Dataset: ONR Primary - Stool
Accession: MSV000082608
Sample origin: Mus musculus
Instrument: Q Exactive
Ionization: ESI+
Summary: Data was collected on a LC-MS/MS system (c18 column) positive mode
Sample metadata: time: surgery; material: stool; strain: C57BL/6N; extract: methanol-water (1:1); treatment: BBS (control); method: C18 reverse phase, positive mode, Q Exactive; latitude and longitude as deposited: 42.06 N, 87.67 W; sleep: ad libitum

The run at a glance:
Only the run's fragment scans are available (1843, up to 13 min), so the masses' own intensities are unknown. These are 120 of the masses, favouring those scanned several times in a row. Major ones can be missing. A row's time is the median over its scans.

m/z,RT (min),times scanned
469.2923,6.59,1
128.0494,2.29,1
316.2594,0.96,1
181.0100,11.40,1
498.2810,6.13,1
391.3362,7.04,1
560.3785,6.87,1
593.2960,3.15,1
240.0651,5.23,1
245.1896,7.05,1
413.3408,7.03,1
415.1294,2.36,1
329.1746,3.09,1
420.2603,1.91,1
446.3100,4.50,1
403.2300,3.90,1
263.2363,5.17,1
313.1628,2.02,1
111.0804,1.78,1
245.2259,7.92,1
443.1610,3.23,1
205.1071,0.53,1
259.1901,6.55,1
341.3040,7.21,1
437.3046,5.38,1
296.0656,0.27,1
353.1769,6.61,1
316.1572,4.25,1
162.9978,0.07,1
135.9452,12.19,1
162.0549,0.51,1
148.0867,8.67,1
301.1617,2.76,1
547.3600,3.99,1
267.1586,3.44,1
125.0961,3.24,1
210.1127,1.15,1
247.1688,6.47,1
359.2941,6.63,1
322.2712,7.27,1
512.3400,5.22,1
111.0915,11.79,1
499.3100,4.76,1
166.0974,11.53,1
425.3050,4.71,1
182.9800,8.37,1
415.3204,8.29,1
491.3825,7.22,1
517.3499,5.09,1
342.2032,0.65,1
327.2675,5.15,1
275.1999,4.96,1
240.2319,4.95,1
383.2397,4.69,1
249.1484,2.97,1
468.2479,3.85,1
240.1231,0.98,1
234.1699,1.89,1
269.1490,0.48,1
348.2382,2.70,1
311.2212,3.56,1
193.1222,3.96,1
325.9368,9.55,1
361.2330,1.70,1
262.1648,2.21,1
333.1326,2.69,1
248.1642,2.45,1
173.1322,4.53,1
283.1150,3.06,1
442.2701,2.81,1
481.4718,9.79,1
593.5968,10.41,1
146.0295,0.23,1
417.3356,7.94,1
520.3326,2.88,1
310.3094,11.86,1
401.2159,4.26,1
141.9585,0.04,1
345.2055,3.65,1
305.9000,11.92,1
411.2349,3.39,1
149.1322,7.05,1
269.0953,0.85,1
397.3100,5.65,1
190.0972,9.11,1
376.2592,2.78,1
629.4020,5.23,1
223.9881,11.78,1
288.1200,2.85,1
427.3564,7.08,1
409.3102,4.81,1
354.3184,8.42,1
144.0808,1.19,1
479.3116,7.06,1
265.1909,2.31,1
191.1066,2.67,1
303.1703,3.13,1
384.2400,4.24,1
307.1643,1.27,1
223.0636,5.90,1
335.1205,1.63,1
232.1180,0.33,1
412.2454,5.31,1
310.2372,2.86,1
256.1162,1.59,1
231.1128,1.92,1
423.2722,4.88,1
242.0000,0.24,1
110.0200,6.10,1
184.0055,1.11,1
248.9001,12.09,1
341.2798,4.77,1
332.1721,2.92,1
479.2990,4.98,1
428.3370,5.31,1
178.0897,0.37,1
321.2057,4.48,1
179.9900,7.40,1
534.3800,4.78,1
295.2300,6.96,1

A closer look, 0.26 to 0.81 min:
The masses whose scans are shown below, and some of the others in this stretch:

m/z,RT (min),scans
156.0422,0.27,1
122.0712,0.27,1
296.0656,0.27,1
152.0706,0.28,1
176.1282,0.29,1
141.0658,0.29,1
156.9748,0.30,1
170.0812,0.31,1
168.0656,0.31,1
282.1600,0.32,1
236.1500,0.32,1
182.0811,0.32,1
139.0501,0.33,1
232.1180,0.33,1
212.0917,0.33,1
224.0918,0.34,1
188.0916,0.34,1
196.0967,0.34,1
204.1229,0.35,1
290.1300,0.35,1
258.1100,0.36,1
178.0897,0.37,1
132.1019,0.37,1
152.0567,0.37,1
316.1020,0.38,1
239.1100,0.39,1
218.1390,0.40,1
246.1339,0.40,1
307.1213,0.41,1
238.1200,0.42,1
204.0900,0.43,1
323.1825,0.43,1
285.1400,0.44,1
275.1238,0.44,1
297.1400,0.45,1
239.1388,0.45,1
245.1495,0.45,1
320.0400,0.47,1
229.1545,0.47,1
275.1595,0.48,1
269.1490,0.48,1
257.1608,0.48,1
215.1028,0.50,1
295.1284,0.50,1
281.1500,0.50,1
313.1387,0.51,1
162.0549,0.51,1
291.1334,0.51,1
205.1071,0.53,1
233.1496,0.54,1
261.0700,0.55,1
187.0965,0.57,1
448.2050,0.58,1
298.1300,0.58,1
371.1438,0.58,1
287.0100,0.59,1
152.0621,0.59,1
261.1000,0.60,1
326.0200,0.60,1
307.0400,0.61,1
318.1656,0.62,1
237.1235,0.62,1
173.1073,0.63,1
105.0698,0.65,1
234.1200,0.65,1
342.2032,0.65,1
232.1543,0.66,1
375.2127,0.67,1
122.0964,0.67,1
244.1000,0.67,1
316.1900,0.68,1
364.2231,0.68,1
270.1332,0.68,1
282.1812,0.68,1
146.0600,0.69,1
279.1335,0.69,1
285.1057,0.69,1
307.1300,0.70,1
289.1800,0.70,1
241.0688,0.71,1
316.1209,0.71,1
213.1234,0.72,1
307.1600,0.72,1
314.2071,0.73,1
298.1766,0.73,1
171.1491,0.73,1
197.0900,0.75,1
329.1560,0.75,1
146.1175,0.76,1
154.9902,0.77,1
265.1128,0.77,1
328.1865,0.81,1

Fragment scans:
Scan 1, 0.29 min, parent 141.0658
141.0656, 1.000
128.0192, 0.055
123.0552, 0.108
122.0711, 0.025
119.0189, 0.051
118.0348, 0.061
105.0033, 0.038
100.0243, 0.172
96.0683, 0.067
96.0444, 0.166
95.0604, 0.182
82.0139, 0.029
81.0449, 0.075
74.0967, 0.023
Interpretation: Ion C6H9N2O2+, likely [M+H]+ of C6H8N2O2; structure open. Confidence 0.98.
Chance of each structure for C6H8N2O2 [M+H]+:
imidazole propionate, O=C(O)CCc1c[nH]cn1, p=0.48
2-(1,2-dihydropyrazin-2-yl)acetic acid, O=C(O)CC1C=NC=CN1, p=0.05
other, p=0.47
Fragment ions:
m/z 81.0449 C4H5N2+ loss of C2H4O2
m/z 95.0604 C5H7N2+ loss of CH2O2
m/z 96.0444 C5H6NO+ loss of CH3NO
m/z 123.0552 C6H7N2O+ loss of H2O
m/z 141.0656 C6H9N2O2+ (precursor)

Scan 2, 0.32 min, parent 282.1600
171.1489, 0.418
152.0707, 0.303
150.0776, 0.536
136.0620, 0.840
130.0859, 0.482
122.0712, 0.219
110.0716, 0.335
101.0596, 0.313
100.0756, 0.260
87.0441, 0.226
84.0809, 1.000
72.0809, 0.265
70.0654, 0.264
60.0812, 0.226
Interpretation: Small ions: 122.0712 C6H8N3+, 100.0756 C5H10NO+, 84.0809 C5H10N+, 72.0809 C4H10N+, 70.0654 C4H8N+, 60.0812 C3H10N+.

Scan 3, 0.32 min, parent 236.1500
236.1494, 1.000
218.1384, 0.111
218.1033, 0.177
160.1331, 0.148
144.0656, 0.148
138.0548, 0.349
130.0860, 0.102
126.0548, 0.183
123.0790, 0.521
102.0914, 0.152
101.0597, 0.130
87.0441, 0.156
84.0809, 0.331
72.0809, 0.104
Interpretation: Tentative composition C10H22NO5+. Another ion of the same compound would help confirm this. Confidence 0.71.
Fragment ions:
m/z 72.0809 C4H10N+
m/z 84.0809 C5H10N+
m/z 87.0441 C4H7O2+
m/z 101.0597 C5H9O2+
m/z 102.0914 C5H12NO+
m/z 126.0548 C6H8NO2+
m/z 130.0860 C6H12NO2+
m/z 138.0548 C7H8NO2+
m/z 160.1331 C8H18NO2+ loss of C2H4O3
m/z 218.1384 C10H20NO4+ loss of H2O
m/z 236.1494 C10H22NO5+ (precursor)

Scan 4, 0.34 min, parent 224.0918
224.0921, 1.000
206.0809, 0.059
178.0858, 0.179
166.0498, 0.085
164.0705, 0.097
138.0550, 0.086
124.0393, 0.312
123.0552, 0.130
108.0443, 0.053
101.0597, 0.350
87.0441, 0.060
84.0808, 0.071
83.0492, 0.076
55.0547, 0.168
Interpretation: Composition C11H14NO4+; not identified further. Confidence 0.97.
Fragment ions:
m/z 55.0547 C4H7+
m/z 83.0492 C5H7O+
m/z 84.0808 C5H10N+
m/z 87.0441 C4H7O2+
m/z 101.0597 C5H9O2+
m/z 108.0443 C6H6NO+
m/z 124.0393 C6H6NO2+
m/z 138.0550 C7H8NO2+ loss of C4H6O2
m/z 164.0705 C9H10NO2+ loss of C2H4O2
m/z 166.0498 C8H8NO3+ loss of C3H6O
m/z 178.0858 C10H12NO2+ loss of CH2O2
m/z 206.0809 C11H12NO3+ loss of H2O
m/z 224.0921 C11H14NO4+ (precursor)

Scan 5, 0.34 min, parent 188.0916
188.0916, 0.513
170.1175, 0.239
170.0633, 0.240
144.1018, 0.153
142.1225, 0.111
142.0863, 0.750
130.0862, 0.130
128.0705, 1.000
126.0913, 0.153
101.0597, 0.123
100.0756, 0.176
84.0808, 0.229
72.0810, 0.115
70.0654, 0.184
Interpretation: Ion C8H14NO4+, likely [M+H]+ of C8H13NO4; structure open. Confidence 0.89.
Fragment ions:
m/z 70.0654 C4H8N+
m/z 72.0810 C4H10N+
m/z 84.0808 C5H10N+
m/z 100.0756 C5H10NO+ loss of C3H4O3
m/z 101.0597 C5H9O2+ loss of C3H5NO2
m/z 126.0913 C7H12NO+ loss of CH2O3
m/z 128.0705 C6H10NO2+ loss of C2H4O2
m/z 130.0862 C6H12NO2+ loss of C2H2O2
m/z 142.0863 C7H12NO2+ loss of CH2O2
m/z 144.1018 C7H14NO2+ loss of CO2
m/z 188.0916 C8H14NO4+ (precursor)

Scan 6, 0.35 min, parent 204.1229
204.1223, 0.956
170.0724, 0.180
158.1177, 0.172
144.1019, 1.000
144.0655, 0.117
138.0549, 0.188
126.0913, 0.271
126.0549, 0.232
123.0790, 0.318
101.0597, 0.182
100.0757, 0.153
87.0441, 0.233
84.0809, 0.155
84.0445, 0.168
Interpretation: Composition C9H18NO4+; not identified further. Confidence 1.00.
Fragment ions:
m/z 84.0445 C4H6NO+
m/z 84.0809 C5H10N+
m/z 87.0441 C4H7O2+
m/z 100.0757 C5H10NO+
m/z 101.0597 C5H9O2+
m/z 126.0549 C6H8NO2+
m/z 126.0913 C7H12NO+ loss of C2H6O3
m/z 138.0549 C7H8NO2+
m/z 144.0655 C6H10NO3+ loss of C3H8O
m/z 144.1019 C7H14NO2+ loss of C2H4O2
m/z 158.1177 C8H16NO2+ loss of CH2O2
m/z 204.1223 C9H18NO4+ (precursor)

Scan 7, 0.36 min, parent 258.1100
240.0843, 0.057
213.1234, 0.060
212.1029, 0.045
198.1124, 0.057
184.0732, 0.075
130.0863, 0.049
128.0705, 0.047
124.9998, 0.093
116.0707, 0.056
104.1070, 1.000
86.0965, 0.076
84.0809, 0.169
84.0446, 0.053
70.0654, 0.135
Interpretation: Composition C8H21NO6P+; not identified further. Confidence 1.00.
Fragment ions:
m/z 70.0654 C4H8N+
m/z 84.0446 C4H6NO+
m/z 84.0809 C5H10N+
m/z 86.0965 C5H12N+
m/z 104.1070 C5H14NO+
m/z 116.0707 C5H10NO2+
m/z 124.9998 C2H6O4P+
m/z 128.0705 C6H10NO2+
m/z 130.0863 C6H12NO2+
m/z 184.0732 C5H15NO4P+ loss of C3H6O2

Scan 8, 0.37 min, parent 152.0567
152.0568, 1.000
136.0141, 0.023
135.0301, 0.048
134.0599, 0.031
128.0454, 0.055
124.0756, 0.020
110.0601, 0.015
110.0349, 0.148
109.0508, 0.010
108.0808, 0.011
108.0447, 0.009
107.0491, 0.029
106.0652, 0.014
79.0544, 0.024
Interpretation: Composition C5H6N5O+; not identified further. Confidence 1.00.
Fragment ions:
m/z 109.0508 C4H5N4+ loss of HNCO
m/z 110.0349 C4H4N3O+ loss of CH2N2
m/z 135.0301 C5H3N4O+ loss of NH3
m/z 152.0568 C5H6N5O+ (precursor)

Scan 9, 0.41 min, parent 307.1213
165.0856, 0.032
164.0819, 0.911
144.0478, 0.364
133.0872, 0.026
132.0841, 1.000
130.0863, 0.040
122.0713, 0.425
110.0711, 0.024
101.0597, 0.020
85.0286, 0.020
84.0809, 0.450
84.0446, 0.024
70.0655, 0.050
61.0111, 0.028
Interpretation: Ion C14H19N4O2S+, likely [M]+ of C14H19N4O2S; structure open. Confidence 0.98.
Chance of each structure for C14H19N4O2S [M]+:
CC(=O)OCCc1sc[n+](Cc2cnc(C)nc2N)c1C, p=0.23
CC(=O)Nc1nc(C)ncc1C[n+]1csc(CCO)c1C (in silico), p=0.13
CC(=O)Nc1ccc(C[n+]2csc(CCO)c2C)c(N)n1, p=0.04
other, p=0.60
Fragment ions:
m/z 70.0655 C4H8N+
m/z 84.0809 C5H10N+
m/z 122.0713 C6H8N3+
m/z 130.0863 C6H12NO2+
m/z 132.0841 C6H14NS+
m/z 144.0478 C6H10NOS+
m/z 164.0819 C8H10N3O+

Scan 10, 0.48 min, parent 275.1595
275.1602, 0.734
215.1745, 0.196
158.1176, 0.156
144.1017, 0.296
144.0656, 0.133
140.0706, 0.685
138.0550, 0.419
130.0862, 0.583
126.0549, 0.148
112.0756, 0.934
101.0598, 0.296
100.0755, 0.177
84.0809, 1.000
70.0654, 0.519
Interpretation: Ion C12H23N2O5+, likely [M+H]+ of C12H22N2O5; structure open. Confidence 0.84. Class: Carboxylic acids and derivatives.
Chance of each structure for C12H22N2O5 [M+H]+:
CC(C)C(NCC(=O)NC(C(=O)O)C(C)C)C(=O)O, p=0.15
other, p=0.85
Fragment ions:
m/z 70.0654 C4H8N+
m/z 84.0809 C5H10N+
m/z 100.0755 C5H10NO+
m/z 101.0598 C5H9O2+
m/z 112.0756 C6H10NO+
m/z 126.0549 C6H8NO2+
m/z 130.0862 C6H12NO2+
m/z 138.0550 C7H8NO2+
m/z 140.0706 C7H10NO2+
m/z 144.0656 C6H10NO3+
m/z 144.1017 C7H14NO2+
m/z 158.1176 C8H16NO2+
m/z 275.1602 C12H23N2O5+ (precursor)

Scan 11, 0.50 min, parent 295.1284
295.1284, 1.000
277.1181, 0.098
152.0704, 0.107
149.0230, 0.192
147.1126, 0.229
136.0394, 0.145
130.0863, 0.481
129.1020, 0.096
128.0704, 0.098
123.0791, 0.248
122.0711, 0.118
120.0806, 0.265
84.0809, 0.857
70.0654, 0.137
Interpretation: Ion C14H19N2O5+, likely [M+H]+ of C14H18N2O5; structure open. Confidence 0.75.
Fragment ions:
m/z 70.0654 C4H8N+
m/z 84.0809 C5H10N+
m/z 120.0806 C8H10N+
m/z 128.0704 C6H10NO2+
m/z 129.1020 C6H13N2O+
m/z 130.0863 C6H12NO2+
m/z 136.0394 C7H6NO2+
m/z 147.1126 C6H15N2O2+
m/z 149.0230 C8H5O3+
m/z 152.0704 C8H10NO2+
m/z 277.1181 C14H17N2O4+ loss of H2O
m/z 295.1284 C14H19N2O5+ (precursor)

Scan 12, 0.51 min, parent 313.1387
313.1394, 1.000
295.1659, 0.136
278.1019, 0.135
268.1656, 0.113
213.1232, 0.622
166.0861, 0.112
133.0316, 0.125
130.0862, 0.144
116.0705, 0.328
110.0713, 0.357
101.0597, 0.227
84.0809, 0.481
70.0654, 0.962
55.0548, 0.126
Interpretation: Ion C14H21N2O6+, likely [M+H]+ of C14H20N2O6; structure open. Confidence 0.84.
Chance of each structure for C14H20N2O6 [M+H]+:
O=C(O)CCC(=O)N1CCCC1C(=O)N1CCCC1C(=O)O (in silico), p=0.19
other, p=0.81
Fragment ions:
m/z 55.0548 C4H7+
m/z 70.0654 C4H8N+
m/z 84.0809 C5H10N+
m/z 101.0597 C5H9O2+
m/z 116.0705 C5H10NO2+
m/z 130.0862 C6H12NO2+
m/z 166.0861 C9H12NO2+
m/z 213.1232 C10H17N2O3+
m/z 278.1019 C14H16NO5+ loss of H2O + NH3
m/z 313.1394 C14H21N2O6+ (precursor)

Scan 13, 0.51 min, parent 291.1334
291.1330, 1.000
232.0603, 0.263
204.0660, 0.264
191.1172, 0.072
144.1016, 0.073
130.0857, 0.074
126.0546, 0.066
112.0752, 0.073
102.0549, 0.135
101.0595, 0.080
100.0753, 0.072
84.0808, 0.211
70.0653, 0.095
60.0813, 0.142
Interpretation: Tentative composition C15H19N2O4+. Confidence 0.82.
Chance of each structure:
C[N+](C)(C)CC(=O)Oc1ccc2[nH]cc(CC(=O)O)c2c1 as [M]+ (in silico), p=0.15
2-(butanoylamino)-3-(5-hydroxy-1H-indol-3-yl)propanoic acid, CCCC(=O)NC(Cc1c[nH]c2ccc(O)cc12)C(=O)O as [M+H]+, p=0.05
other, p=0.80
Fragment ions:
m/z 60.0813 C3H10N+
m/z 70.0653 C4H8N+
m/z 84.0808 C5H10N+
m/z 100.0753 C5H10NO+
m/z 101.0595 C5H9O2+
m/z 102.0549 C4H8NO2+
m/z 112.0752 C6H10NO+
m/z 126.0546 C6H8NO2+
m/z 130.0857 C6H12NO2+
m/z 144.1016 C7H14NO2+
m/z 191.1172 C11H15N2O+
m/z 204.0660 C11H10NO3+ loss of C4H9NO
m/z 232.0603 C12H10NO4+ loss of C3H9N
m/z 291.1330 C15H19N2O4+ (precursor)

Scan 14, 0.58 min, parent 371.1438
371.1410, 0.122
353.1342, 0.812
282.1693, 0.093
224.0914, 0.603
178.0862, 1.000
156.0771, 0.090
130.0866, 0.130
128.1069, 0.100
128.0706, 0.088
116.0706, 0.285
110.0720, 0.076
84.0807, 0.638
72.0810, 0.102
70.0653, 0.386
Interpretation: C16H23N2O8+ fits the precursor's mass; [M+H]+ of C16H22N2O8. Structure not assigned.
Fragment ions:
m/z 70.0653 C4H8N+
m/z 72.0810 C4H10N+
m/z 84.0807 C5H10N+
m/z 116.0706 C5H10NO2+
m/z 128.0706 C6H10NO2+
m/z 128.1069 C7H14NO+
m/z 130.0866 C6H12NO2+
m/z 178.0862 C10H12NO2+
m/z 224.0914 C11H14NO4+
m/z 353.1342 C16H21N2O7+ loss of H2O
m/z 371.1410 C16H23N2O8+ (precursor)

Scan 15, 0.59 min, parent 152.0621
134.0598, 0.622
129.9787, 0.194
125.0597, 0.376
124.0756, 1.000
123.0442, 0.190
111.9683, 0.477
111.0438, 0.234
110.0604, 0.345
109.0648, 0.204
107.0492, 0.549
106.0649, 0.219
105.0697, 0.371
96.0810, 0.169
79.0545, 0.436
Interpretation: No confident match or formula.

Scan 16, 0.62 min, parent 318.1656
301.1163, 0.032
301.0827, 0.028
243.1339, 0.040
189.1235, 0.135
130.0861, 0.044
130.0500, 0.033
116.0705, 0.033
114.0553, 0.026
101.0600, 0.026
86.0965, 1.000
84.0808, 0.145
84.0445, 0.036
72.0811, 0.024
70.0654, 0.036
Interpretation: Ion C13H24N3O6+, likely [M+H]+ of C13H23N3O6; structure open. Confidence 0.95.
Chance of each structure for C13H23N3O6 [M+H]+:
gamma-Glu-Leu-Gly, CC(C)CC(NC(=O)CCC(N)C(=O)O)C(=O)NCC(=O)O, p=0.17
other, p=0.83
Fragment ions:
m/z 84.0808 C5H10N+
m/z 86.0965 C5H12N+
m/z 130.0861 C6H12NO2+
m/z 189.1235 C8H17N2O3+

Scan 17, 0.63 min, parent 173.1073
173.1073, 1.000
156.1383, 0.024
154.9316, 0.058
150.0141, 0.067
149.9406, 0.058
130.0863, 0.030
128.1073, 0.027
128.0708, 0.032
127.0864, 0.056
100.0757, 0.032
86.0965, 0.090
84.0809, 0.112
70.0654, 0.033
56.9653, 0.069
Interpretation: Tentative composition C11H13N2+.

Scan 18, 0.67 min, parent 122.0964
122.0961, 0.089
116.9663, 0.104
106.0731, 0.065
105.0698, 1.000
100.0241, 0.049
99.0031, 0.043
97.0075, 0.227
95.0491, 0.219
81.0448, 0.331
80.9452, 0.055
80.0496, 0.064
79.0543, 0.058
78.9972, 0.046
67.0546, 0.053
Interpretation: Composition C8H12N+; not identified further. Confidence 1.00. Class: Benzene and substituted derivatives.
Fragment ions:
m/z 67.0546 C5H7+ loss of C3H5N
m/z 79.0543 C6H7+ loss of C2H5N
m/z 80.0496 C5H6N+ loss of C3H6
m/z 105.0698 C8H9+ loss of NH3
m/z 122.0961 C8H12N+ (precursor)

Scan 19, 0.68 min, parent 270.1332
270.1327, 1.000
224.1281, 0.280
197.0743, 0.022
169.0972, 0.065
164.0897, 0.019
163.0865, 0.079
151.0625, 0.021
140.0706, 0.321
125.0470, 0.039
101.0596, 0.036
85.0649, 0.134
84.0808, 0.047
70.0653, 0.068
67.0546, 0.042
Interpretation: Tentative composition C13H20NO5+. Confidence 0.82.
Fragment ions:
m/z 67.0546 C5H7+
m/z 70.0653 C4H8N+
m/z 84.0808 C5H10N+
m/z 85.0649 C5H9O+
m/z 101.0596 C5H9O2+
m/z 125.0470 C6H7NO2+•
m/z 140.0706 C7H10NO2+
m/z 224.1281 C12H18NO3+ loss of CH2O2
m/z 270.1327 C13H20NO5+ (precursor)

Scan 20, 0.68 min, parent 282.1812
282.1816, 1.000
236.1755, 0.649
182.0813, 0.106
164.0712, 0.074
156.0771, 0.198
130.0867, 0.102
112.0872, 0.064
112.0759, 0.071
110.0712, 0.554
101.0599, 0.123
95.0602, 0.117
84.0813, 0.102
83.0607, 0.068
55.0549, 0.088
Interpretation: Likely 3-(1H-imidazol-5-yl)-2-(octanoylamino)propanoic acid, CCCCCCCC(=O)NC(Cc1cnc[nH]1)C(=O)O or a close isomer (C14H23N3O3, [M+H]+). Confidence 0.77.
Chance of each structure for C14H23N3O3 [M+H]+:
3-(1H-imidazol-5-yl)-2-(octanoylamino)propanoic acid, CCCCCCCC(=O)NC(Cc1cnc[nH]1)C(=O)O, p=0.21
other, p=0.79
Fragment ions:
m/z 55.0549 C4H7+
m/z 83.0607 C4H7N2+
m/z 84.0813 C5H10N+
m/z 95.0602 C5H7N2+
m/z 101.0599 C5H9O2+
m/z 110.0712 C5H8N3+
m/z 112.0872 C5H10N3+
m/z 130.0867 C6H12NO2+
m/z 156.0771 C6H10N3O2+
m/z 164.0712 C9H10NO2+
m/z 182.0813 C9H12NO3+
m/z 236.1755 C13H22N3O+ loss of CH2O2
m/z 282.1816 C14H24N3O3+ (precursor)

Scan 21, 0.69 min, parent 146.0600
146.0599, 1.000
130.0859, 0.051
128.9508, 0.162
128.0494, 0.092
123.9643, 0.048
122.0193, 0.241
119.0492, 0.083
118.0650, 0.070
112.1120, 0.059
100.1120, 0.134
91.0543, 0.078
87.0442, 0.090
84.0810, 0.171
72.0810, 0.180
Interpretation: Tentative composition C9H8NO+.

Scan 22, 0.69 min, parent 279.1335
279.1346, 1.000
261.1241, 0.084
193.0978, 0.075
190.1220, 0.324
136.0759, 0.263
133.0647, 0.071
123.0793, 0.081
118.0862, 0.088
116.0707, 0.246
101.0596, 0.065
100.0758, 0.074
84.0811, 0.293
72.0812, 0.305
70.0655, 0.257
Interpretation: Ion C14H19N2O4+, likely [M+H]+ of C14H18N2O4; structure open. Confidence 0.84.
Fragment ions:
m/z 70.0655 C4H8N+
m/z 72.0812 C4H10N+
m/z 84.0811 C5H10N+
m/z 100.0758 C5H10NO+
m/z 101.0596 C5H9O2+
m/z 116.0707 C5H10NO2+
m/z 118.0862 C5H12NO2+
m/z 133.0647 C9H9O+
m/z 136.0759 C8H10NO+
m/z 190.1220 C12H16NO+ loss of C2H3NO3
m/z 193.0978 C10H13N2O2+ loss of C4H6O2
m/z 261.1241 C14H17N2O3+ loss of H2O
m/z 279.1346 C14H19N2O4+ (precursor)

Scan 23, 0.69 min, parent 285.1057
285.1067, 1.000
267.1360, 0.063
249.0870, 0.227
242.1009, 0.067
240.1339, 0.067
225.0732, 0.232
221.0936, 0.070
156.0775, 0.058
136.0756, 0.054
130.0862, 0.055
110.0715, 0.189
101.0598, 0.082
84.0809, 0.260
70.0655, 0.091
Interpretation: Mass differences fit HNCO to 242.1009. Small ions: 130.0862 C6H12NO2+, 101.0598 C5H9O2+, 84.0809 C5H10N+, 70.0655 C4H8N+.

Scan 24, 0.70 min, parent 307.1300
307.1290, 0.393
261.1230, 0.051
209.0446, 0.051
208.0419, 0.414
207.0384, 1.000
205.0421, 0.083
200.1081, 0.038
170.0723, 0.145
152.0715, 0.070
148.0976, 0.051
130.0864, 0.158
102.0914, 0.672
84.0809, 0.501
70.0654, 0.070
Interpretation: Small ions: 130.0864 C6H12NO2+, 102.0914 C5H12NO+, 84.0809 C5H10N+, 70.0654 C4H8N+.

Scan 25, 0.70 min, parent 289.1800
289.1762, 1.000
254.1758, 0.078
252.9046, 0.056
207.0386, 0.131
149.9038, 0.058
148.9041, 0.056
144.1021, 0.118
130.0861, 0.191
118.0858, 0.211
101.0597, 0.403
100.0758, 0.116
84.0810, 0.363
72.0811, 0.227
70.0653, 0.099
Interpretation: Small ions: 101.0597 C5H9O2+, 100.0758 C5H10NO+, 84.0810 C5H10N+, 72.0811 C4H10N+, 70.0653 C4H8N+.

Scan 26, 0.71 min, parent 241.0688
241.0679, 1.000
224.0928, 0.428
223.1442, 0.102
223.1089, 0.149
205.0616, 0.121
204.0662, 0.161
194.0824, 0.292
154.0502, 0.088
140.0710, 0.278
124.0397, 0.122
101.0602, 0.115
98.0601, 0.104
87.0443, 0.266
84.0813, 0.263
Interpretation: Small ions: 124.0397 C6H6NO2+, 101.0602 C5H9O2+, 98.0601 C5H8NO+, 87.0443 C4H7O2+.

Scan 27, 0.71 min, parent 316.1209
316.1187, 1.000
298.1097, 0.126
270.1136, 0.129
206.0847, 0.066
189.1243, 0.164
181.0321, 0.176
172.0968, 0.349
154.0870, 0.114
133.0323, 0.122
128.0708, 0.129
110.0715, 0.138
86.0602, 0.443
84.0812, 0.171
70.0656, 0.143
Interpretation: Mass differences fit H2O to 298.1097. Small ions: 172.0968 C8H14NO3+, 128.0708 C6H10NO2+, 86.0602 C4H8NO+, 84.0812 C5H10N+, 70.0656 C4H8N+.

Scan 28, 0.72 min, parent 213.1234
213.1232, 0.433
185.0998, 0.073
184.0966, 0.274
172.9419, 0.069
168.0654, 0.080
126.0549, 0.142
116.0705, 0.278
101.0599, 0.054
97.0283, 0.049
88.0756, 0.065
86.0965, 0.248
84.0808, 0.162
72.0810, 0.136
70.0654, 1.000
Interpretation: Tentatively Pro-Pro, O=C(O)C1CCCN1C(=O)C1CCCN1 or a related isomer (C10H16N2O3, [M+H]+). Confidence 0.52. Class: Carboxylic acids and derivatives.
Fragment ions:
m/z 70.0654 C4H8N+
m/z 72.0810 C4H10N+
m/z 84.0808 C5H10N+
m/z 86.0965 C5H12N+
m/z 88.0756 C4H10NO+
m/z 97.0283 C5H5O2+
m/z 101.0599 C5H9O2+
m/z 116.0705 C5H10NO2+ loss of C5H7NO
m/z 126.0549 C6H8NO2+ loss of C4H9NO
m/z 168.0654 C8H10NO3+ loss of C2H7N
m/z 184.0966 C9H14NO3+ loss of CH3N
m/z 213.1232 C10H17N2O3+ (precursor)

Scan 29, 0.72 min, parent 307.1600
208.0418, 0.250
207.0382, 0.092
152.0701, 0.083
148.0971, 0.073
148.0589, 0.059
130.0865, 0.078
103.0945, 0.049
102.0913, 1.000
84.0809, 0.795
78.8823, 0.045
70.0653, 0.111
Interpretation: Ranked ion formulas (unconfirmed): C11H23N4O6+, score 0.61. The first would be C11H22N4O6 as [M+H]+. Assuming C11H23N4O6+: fragments: 152.0701 C8H10NO2+, 148.0971 C6H14NO3+, 130.0865 C6H12NO2+, 102.0913 C5H12NO+, 84.0809 C5H10N+, 70.0653 C4H8N+.

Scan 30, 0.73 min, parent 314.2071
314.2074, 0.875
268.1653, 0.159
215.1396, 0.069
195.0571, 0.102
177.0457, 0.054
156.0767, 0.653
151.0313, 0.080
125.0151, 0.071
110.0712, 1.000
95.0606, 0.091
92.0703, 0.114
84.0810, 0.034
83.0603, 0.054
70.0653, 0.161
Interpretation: Ion C15H28N3O4+, likely [M+H]+ of C15H27N3O4; structure open. A better scan would help confirm this. Confidence 0.74.
Fragment ions:
m/z 70.0653 C4H8N+
m/z 83.0603 C4H7N2+
m/z 92.0703 C3H10NO2+
m/z 95.0606 C5H7N2+
m/z 110.0712 C5H8N3+
m/z 156.0767 C6H10N3O2+
m/z 215.1396 C10H19N2O3+ loss of C5H9NO
m/z 268.1653 C13H22N3O3+ loss of C2H6O
m/z 314.2074 C15H28N3O4+ (precursor)

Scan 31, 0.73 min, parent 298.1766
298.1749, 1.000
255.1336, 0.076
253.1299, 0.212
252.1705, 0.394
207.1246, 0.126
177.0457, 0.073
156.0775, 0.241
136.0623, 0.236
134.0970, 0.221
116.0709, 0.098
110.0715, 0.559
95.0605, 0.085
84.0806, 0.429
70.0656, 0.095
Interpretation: Ion C14H24N3O4+, likely [M+H]+ of C14H23N3O4; structure open. Confidence 0.76. Class: Carboxylic acids and derivatives.
Chance of each structure for C14H23N3O4 [M+H]+:
CCCCCC(O)CC(=O)NC(Cc1cnc[nH]1)C(=O)O (in silico), p=0.04
CCCCCCC(O)C(=O)NC(Cc1cnc[nH]1)C(=O)O (in silico), p=0.03
O=C(CCCCCCCO)NC(Cc1cnc[nH]1)C(=O)O (in silico), p=0.03
other, p=0.90
Fragment ions:
m/z 70.0656 C4H8N+
m/z 84.0806 C5H10N+
m/z 95.0605 C5H7N2+
m/z 110.0715 C5H8N3+
m/z 116.0709 C5H10NO2+
m/z 134.0970 C9H12N+
m/z 136.0623 C7H8N2O+•
m/z 156.0775 C6H10N3O2+
m/z 207.1246 C12H17NO2+•
m/z 252.1705 C13H22N3O2+ loss of CH2O2
m/z 253.1299 C13H19NO4+•
m/z 255.1336 C12H19N2O4+ loss of C2H5N
m/z 298.1749 C14H24N3O4+ (precursor)

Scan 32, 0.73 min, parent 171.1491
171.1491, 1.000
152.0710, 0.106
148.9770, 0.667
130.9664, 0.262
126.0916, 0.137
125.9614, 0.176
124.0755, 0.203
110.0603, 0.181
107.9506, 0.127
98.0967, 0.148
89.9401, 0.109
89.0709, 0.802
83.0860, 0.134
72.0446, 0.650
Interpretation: [M+H]+ of C9H18N2O; best candidate, uncertain: 3-Cyclohexyl-1,1-dimethylurea, CN(C)C(=O)NC1CCCCC1. Confidence 0.58.
Chance of each structure for C9H18N2O [M+H]+:
3-Cyclohexyl-1,1-dimethylurea, CN(C)C(=O)NC1CCCCC1, p=0.58
other, p=0.42
Fragment ions:
m/z 72.0446 C3H6NO+ loss of C6H13N
m/z 83.0860 C6H11+ loss of C3H8N2O
m/z 89.0709 C3H9N2O+ loss of C6H10
m/z 98.0967 C6H12N+ loss of C3H7NO
m/z 126.0916 C7H12NO+ loss of C2H7N
m/z 171.1491 C9H19N2O+ (precursor)

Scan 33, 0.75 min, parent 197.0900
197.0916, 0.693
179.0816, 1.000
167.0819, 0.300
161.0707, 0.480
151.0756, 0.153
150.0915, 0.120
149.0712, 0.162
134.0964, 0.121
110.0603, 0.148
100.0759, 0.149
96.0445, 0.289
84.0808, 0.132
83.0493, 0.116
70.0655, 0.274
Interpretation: Ion C9H13N2O3+, likely [M+H]+ of C9H12N2O3; structure open. Confidence 0.83.
Fragment ions:
m/z 70.0655 C4H8N+
m/z 83.0493 C5H7O+
m/z 84.0808 C5H10N+
m/z 96.0445 C5H6NO+
m/z 100.0759 C5H10NO+ loss of C4H3NO2
m/z 110.0603 C6H8NO+ loss of C3H5NO2
m/z 149.0712 C8H9N2O+ loss of CH4O2
m/z 161.0707 C9H9N2O+ loss of 2 H2O
m/z 167.0819 C8H11N2O2+ loss of CH2O
m/z 179.0816 C9H11N2O2+ loss of H2O
m/z 197.0916 C9H13N2O3+ (precursor)

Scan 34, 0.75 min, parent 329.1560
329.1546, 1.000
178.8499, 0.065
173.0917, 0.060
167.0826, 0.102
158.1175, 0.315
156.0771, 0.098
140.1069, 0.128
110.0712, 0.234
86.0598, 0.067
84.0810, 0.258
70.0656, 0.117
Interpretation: Ranked ion formulas (unconfirmed): C12H21N6O5+, score 0.13. Small ions: 110.0712 C5H8N3+, 86.0598 C4H8NO+, 84.0810 C5H10N+, 70.0656 C4H8N+.

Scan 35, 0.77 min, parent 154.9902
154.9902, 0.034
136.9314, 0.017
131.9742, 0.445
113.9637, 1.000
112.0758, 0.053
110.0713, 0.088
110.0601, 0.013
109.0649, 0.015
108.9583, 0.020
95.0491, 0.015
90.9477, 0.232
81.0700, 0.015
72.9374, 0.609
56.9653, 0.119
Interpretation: Reads as inorganic or metal-containing ion. Confidence 0.80.

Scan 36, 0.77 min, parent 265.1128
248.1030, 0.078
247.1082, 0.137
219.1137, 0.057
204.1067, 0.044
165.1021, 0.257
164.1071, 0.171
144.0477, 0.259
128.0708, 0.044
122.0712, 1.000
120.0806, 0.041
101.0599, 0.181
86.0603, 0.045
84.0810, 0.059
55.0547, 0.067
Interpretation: Small ions: 165.1021 C9H13N2O+, 164.1071 C10H14NO+, 122.0712 C6H8N3+, 84.0810 C5H10N+, 55.0547 C4H7+.

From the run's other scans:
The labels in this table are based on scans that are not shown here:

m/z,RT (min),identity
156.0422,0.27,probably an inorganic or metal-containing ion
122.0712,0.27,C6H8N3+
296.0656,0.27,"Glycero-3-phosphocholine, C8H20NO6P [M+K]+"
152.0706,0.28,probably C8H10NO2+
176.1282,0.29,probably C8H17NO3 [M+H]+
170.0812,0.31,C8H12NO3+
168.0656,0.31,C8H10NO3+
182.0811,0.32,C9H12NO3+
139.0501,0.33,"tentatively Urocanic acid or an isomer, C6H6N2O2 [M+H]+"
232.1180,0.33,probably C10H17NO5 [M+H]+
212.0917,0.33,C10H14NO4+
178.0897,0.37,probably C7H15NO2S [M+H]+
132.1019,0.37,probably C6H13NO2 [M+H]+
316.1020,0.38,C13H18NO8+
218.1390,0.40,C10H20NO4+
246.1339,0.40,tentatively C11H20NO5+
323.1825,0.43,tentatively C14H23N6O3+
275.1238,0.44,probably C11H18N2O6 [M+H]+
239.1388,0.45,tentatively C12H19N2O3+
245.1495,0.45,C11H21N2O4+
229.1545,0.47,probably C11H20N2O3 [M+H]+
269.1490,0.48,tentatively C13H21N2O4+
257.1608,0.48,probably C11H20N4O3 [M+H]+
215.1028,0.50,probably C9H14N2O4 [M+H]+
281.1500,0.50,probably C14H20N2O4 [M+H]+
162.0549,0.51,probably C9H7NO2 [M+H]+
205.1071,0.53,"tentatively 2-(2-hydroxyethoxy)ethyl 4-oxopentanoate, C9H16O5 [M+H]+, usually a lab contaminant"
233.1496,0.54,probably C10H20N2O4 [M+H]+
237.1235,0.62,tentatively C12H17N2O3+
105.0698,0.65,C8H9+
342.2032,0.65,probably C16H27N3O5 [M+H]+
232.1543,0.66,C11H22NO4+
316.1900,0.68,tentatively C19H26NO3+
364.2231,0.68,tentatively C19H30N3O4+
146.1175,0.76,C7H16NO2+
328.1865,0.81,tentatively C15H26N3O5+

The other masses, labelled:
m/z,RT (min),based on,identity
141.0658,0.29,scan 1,probably C6H8N2O2 [M+H]+
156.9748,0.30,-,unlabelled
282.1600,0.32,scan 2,unlabelled
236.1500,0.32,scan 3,tentatively C10H22NO5+
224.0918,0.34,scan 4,C11H14NO4+
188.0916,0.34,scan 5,probably C8H13NO4 [M+H]+
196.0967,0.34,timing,probably [M+H-2H2O]+ of the molecule that gives 232.1180 (C10H17NO5)
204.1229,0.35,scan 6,C9H18NO4+
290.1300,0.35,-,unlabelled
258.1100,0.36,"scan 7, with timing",probably [M+H]+ of the molecule that gives 296.0656 (Glycero-3-phosphocholine)
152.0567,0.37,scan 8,C5H6N5O+
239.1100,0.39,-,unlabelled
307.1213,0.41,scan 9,probably C14H19N4O2S [M]+
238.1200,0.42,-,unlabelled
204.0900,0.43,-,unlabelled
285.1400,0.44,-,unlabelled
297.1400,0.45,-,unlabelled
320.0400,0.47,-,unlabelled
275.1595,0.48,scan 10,probably C12H22N2O5 [M+H]+
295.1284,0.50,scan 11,probably C14H18N2O5 [M+H]+
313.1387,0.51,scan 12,probably C14H20N2O6 [M+H]+
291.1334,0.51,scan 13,tentatively C15H19N2O4+
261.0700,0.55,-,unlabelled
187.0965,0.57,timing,"probably [M+H-H2O]+ of the molecule that gives 205.1071 (tentatively 2-(2-hydroxyethoxy)ethyl 4-oxopentanoate), usually a lab contaminant"
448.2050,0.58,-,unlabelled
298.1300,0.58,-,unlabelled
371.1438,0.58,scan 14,probably C16H22N2O8 [M+H]+
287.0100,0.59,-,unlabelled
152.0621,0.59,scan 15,unlabelled
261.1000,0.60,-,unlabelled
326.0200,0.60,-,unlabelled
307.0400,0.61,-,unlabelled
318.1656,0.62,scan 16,probably C13H23N3O6 [M+H]+
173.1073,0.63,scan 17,tentatively C11H13N2+
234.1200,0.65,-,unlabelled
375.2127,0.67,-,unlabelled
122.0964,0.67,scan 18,C8H12N+
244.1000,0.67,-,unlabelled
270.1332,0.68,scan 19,tentatively C13H20NO5+
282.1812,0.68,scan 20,"likely 3-(1H-imidazol-5-yl)-2-(octanoylamino)propanoic acid or an isomer, C14H23N3O3 [M+H]+"
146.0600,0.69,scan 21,tentatively C9H8NO+
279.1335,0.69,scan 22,probably C14H18N2O4 [M+H]+
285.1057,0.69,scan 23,unlabelled
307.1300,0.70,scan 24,unlabelled
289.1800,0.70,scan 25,unlabelled
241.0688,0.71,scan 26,unlabelled
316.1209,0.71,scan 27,unlabelled
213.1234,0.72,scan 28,"tentatively Pro-Pro or an isomer, C10H16N2O3 [M+H]+"
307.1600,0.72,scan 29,unlabelled
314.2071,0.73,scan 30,probably C15H27N3O4 [M+H]+
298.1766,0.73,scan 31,probably C14H23N3O4 [M+H]+
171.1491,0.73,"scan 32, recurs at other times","tentatively 3-Cyclohexyl-1,1-dimethylurea, C9H18N2O [M+H]+ (perhaps background, or a peak's tail)"
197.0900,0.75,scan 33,probably C9H12N2O3 [M+H]+
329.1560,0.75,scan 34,unlabelled
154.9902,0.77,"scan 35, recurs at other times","probably an inorganic or metal-containing ion (perhaps background, or a peak's tail)"
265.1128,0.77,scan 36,unlabelled

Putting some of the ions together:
- At 0.27 min, 2 masses probably come from one molecule, Glycero-3-phosphocholine (C8H20NO6P): 296.0656 [M+K]+ and 258.1100 [M+H]+.
- At 0.33 min, 2 masses probably come from one molecule, C10H17NO5: 232.1180 [M+H]+ and 196.0967 [M+H-2H2O]+.
- At 0.53 min, 2 masses probably come from one molecule, tentatively 2-(2-hydroxyethoxy)ethyl 4-oxopentanoate (C9H16O5), usually a lab contaminant: 205.1071 [M+H]+ and 187.0965 [M+H-H2O]+.